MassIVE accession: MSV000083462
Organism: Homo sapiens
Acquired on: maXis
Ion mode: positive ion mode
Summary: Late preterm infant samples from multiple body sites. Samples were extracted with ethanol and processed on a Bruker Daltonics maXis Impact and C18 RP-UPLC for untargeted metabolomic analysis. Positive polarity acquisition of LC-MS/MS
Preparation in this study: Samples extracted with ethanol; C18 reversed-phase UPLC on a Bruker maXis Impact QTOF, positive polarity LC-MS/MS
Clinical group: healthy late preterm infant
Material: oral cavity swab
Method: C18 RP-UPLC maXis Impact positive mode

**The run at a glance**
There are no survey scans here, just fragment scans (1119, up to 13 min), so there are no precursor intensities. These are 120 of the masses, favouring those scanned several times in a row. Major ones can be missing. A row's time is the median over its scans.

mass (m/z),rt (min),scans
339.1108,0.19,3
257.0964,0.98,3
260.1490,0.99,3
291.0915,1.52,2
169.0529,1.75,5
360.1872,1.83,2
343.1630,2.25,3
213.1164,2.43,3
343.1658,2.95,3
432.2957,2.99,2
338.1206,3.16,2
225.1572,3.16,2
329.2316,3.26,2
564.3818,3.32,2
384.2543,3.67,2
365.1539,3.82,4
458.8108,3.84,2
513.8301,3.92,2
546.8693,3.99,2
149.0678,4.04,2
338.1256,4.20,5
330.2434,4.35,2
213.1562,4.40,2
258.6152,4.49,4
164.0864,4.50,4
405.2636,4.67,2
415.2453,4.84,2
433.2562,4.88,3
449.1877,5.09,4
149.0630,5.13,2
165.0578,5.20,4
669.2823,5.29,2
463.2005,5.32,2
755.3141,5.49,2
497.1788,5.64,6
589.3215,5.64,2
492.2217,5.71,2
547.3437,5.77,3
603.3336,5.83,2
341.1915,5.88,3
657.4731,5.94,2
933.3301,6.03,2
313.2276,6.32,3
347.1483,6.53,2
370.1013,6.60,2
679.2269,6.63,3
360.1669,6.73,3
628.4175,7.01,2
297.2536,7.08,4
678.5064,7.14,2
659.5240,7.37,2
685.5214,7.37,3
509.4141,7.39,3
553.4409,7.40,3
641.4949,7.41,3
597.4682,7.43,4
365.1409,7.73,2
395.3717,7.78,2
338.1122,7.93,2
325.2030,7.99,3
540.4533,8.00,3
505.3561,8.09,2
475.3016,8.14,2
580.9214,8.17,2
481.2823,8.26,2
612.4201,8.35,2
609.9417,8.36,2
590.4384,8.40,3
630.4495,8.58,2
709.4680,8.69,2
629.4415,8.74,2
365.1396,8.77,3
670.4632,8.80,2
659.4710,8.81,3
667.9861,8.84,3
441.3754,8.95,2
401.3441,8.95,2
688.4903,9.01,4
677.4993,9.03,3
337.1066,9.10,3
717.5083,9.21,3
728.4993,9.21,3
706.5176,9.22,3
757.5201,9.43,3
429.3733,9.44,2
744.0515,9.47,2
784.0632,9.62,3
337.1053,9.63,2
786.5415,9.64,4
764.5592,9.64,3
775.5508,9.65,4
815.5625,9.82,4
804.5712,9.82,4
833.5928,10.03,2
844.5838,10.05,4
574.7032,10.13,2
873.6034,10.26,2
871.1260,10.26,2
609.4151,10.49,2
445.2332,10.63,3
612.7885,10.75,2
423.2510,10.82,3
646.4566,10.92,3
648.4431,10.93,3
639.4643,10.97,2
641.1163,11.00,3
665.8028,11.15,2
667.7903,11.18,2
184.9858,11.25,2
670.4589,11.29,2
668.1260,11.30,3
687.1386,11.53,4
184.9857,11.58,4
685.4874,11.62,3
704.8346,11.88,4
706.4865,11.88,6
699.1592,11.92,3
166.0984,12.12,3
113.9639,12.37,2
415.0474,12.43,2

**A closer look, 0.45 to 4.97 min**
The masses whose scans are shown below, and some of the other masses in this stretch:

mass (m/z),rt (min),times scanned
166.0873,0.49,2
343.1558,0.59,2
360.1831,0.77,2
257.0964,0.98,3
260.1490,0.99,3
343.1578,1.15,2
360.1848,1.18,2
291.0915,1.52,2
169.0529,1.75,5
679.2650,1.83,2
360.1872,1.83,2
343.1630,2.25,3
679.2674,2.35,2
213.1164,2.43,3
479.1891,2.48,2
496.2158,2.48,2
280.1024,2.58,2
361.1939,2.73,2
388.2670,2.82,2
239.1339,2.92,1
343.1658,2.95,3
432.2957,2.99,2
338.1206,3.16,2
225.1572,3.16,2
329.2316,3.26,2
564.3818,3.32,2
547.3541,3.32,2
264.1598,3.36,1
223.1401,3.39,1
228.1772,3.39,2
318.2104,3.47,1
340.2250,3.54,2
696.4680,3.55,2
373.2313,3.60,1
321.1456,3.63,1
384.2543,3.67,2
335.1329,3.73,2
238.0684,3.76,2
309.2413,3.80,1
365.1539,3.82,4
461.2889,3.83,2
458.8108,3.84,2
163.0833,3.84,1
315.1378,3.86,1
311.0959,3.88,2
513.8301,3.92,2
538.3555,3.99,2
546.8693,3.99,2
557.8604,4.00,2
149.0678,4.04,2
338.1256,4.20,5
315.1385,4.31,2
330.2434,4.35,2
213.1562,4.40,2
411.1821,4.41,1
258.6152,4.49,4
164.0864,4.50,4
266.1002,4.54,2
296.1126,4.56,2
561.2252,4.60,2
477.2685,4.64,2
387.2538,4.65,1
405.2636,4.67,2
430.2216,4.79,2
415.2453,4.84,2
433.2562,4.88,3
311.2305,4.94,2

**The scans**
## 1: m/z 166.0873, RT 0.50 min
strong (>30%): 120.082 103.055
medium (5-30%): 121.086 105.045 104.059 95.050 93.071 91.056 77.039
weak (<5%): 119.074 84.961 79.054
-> Phenylalanine, C9H11NO2, [M+H]+, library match (level 2). SMILES NC(Cc1ccccc1)C(=O)O.
Peak formulas, by exact mass: 120.082 = C8H10N+ phenylalanine immonium; 103.055 = C8H7+ (CH5NO2 lost); 95.050 = C6H7O+ (C3H5NO lost); 93.071 = C7H9+ from *Cc1ccccc1; 91.056 = C7H7+ benzyl/tropylium; 79.054 = C6H7+ from *c1ccccc1

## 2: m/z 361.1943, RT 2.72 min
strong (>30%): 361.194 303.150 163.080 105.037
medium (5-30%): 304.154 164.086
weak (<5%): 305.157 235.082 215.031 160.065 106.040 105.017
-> Ion formula probably C19H26N3O4+. What was isolated is the M+1 isotope of that ion.

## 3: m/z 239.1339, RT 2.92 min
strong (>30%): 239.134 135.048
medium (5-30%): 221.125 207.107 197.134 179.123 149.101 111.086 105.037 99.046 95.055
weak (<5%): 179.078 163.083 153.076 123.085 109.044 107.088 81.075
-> Mass differences fit CH4O to 207.107.

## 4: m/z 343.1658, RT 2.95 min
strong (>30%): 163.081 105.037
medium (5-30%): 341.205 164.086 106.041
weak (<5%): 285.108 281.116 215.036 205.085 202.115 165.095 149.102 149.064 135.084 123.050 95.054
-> Ion formula probably C19H23N2O4+. This scan alone may not settle the call. Much of the strong signal is not assigned to this ion.

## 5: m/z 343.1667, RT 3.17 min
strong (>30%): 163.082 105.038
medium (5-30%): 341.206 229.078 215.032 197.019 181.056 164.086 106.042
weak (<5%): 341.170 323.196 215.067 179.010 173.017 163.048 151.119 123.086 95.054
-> Ion formula probably C19H23N2O4+. This scan alone may not settle the call. Much of the strong signal is not assigned to this ion.

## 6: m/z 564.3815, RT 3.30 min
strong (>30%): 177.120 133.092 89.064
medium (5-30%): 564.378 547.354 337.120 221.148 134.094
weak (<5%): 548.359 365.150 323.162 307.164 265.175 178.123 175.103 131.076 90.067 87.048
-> Ion formula probably C28H54NO10+. This spectrum alone may not be enough to confirm it. Much of the strong signal is not assigned to this ion.

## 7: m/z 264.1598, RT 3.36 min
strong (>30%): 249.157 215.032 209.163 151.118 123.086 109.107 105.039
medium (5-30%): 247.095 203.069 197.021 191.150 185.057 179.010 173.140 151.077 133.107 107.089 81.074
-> Ion formula probably C15H22NO3+. Another ion of the same compound would help confirm this. Much of the strong signal is not assigned to this ion.

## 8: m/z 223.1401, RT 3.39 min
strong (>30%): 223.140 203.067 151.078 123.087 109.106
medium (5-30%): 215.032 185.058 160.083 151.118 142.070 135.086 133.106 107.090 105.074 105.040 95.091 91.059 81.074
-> Unassigned.

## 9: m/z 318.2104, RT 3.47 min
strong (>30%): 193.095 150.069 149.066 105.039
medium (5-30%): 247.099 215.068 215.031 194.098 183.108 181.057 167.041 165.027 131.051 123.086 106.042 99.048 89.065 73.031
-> Ion formula probably C19H28NO3+. This scan alone may not settle the call. Much of the strong signal is not assigned to this ion.

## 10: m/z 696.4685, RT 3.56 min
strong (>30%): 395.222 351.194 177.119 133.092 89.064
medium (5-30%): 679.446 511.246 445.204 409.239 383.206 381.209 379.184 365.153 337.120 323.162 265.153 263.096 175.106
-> Mass differences fit NH3 to 679.446.

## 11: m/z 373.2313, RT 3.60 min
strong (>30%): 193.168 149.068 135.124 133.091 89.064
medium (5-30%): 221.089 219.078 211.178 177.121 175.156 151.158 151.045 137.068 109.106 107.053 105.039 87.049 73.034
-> Mass differences fit C6H10O5 to 211.178, C6H12O6 to 193.168.

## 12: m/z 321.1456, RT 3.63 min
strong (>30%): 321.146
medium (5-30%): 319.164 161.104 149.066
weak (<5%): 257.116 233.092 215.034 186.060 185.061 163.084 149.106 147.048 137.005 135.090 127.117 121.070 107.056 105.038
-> The ion is C19H22NaO3+. Another ion of the same compound would help confirm this.

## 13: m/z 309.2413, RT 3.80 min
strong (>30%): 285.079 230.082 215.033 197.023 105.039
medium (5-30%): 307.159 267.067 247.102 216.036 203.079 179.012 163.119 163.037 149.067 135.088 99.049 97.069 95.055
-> Ion formula probably C19H33O3+. This spectrum alone may not be enough to confirm it. Much of the strong signal is not assigned to this ion.

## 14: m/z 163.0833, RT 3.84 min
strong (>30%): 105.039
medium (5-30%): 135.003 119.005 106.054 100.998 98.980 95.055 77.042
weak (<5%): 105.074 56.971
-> Formula candidates: C4H11N4O3+ 0.09.

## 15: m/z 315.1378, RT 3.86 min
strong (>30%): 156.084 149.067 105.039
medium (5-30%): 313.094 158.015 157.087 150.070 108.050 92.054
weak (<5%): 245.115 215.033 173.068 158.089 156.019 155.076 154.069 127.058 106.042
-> Formula candidates: C14H23N2O4S+ 0.11.

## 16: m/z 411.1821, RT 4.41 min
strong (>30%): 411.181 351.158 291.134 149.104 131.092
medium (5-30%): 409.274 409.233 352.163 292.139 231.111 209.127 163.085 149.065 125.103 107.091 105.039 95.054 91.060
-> Mass differences fit C2H4O2 to 351.158.

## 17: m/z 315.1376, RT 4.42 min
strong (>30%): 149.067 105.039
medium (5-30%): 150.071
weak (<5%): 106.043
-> Ion formula probably C17H19N2O4+. This scan alone may not settle the call. Confidence 0.60.

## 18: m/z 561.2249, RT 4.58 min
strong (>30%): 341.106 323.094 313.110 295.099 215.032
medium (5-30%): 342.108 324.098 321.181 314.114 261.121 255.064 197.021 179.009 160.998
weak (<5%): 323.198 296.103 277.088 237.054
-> Formula candidates: C31H33N2O8+ 0.26.

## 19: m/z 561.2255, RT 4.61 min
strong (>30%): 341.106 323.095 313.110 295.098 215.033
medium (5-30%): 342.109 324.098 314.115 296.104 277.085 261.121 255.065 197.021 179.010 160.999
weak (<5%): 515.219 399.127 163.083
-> Formula candidates: C31H33N2O8+ 0.15.

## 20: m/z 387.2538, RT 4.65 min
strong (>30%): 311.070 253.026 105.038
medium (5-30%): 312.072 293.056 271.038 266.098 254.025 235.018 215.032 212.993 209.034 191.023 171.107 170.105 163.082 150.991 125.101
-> Ion formula probably C24H35O4+. This scan alone may not settle the call. Much of the strong signal is not assigned to this ion.

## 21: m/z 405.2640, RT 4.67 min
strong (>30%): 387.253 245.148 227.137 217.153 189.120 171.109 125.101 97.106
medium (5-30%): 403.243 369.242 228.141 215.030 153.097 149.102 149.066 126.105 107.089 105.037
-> The ion is C24H37O5+. This scan alone may not settle the call. Much of the strong signal is not assigned to this ion.

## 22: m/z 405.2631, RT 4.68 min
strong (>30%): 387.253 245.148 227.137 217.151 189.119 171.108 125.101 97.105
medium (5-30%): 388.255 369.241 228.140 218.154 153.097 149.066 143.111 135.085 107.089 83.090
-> Ion formula probably C24H37O5+. This scan alone may not settle the call. Much of the strong signal is not assigned to this ion.

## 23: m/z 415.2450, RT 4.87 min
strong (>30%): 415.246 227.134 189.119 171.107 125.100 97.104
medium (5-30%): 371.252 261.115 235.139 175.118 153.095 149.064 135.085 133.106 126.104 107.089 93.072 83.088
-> Ion formula probably C23H36NaO5+. Another ion of the same compound would help confirm this. Much of the strong signal is not assigned to this ion.

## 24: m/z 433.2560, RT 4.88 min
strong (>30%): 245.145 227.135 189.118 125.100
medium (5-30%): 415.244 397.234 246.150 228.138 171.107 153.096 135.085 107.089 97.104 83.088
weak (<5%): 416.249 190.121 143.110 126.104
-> Mass differences fit H2O to 415.244, 2 H2O to 397.234.

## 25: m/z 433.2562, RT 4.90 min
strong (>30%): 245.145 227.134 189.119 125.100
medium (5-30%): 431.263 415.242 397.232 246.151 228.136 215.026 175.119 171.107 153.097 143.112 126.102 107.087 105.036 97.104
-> Mass differences fit 2 H2O to 397.232. By mass alone: 107.087 C8H11+.

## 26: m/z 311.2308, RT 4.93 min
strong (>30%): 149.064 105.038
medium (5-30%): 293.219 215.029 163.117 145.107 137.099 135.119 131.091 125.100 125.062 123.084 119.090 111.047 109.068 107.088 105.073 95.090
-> Mass differences fit H2O to 293.219.

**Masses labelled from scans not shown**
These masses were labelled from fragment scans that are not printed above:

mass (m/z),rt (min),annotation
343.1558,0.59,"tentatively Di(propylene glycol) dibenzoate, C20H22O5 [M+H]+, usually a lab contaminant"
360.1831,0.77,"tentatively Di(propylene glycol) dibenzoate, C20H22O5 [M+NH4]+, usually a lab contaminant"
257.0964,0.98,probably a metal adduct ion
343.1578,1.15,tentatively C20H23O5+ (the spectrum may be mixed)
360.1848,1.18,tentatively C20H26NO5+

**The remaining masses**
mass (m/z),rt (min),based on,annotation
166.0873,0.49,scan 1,"putatively Phenylalanine, C9H11NO2 [M+H]+"
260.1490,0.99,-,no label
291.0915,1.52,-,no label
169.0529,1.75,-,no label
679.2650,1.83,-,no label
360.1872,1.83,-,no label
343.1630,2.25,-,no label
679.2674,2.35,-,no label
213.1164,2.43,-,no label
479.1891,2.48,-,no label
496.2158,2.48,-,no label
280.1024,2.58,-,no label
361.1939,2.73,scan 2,perhaps an isotope peak of C19H26N3O4+
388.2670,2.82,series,"likely an ethoxylated polymer, one of a series 44.026 Da apart in neutral mass"
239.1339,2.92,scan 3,no label
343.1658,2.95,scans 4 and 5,tentatively C19H23N2O4+ (the spectrum may be mixed)
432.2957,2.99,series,"likely an ethoxylated polymer, one of a series 44.026 Da apart in neutral mass"
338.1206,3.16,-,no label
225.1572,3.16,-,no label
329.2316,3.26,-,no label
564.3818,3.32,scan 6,"tentatively C28H54NO10+ (the spectrum may be mixed), in a PEG-type series, so probably a contaminant"
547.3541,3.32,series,"likely an ethoxylated polymer, one of a series 44.026 Da apart in neutral mass"
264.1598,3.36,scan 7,tentatively C15H22NO3+ (the spectrum may be mixed)
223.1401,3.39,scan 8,no label
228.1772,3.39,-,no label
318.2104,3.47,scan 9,tentatively C19H28NO3+ (the spectrum may be mixed)
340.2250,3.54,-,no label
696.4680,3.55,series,"likely an ethoxylated polymer, one of a series 44.026 Da apart in neutral mass"
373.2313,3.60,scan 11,no label
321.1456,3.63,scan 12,probably C19H22NaO3+
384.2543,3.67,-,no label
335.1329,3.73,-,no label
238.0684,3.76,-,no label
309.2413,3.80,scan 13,tentatively C19H33O3+ (the spectrum may be mixed)
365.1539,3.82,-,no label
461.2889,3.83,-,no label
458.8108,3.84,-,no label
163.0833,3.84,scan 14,no label
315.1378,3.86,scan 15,no label
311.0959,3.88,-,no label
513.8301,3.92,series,"likely an ethoxylated polymer, one of a series 44.026 Da apart in neutral mass"
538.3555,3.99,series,"likely an ethoxylated polymer, one of a series 44.026 Da apart in neutral mass"
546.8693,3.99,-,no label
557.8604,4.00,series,"likely an ethoxylated polymer, one of a series 44.026 Da apart in neutral mass"
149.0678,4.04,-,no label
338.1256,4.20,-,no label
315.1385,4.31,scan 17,tentatively C17H19N2O4+
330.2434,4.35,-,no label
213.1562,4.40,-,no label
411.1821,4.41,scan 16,no label
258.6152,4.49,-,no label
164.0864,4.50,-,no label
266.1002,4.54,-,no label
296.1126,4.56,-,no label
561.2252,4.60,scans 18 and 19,no label
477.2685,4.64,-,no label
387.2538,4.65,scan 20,tentatively C24H35O4+ (the spectrum may be mixed)
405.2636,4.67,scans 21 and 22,probably C24H37O5+ (the spectrum may be mixed)
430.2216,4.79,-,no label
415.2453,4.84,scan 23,tentatively C23H36NaO5+ (the spectrum may be mixed)
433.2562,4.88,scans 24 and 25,no label
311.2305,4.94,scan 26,no label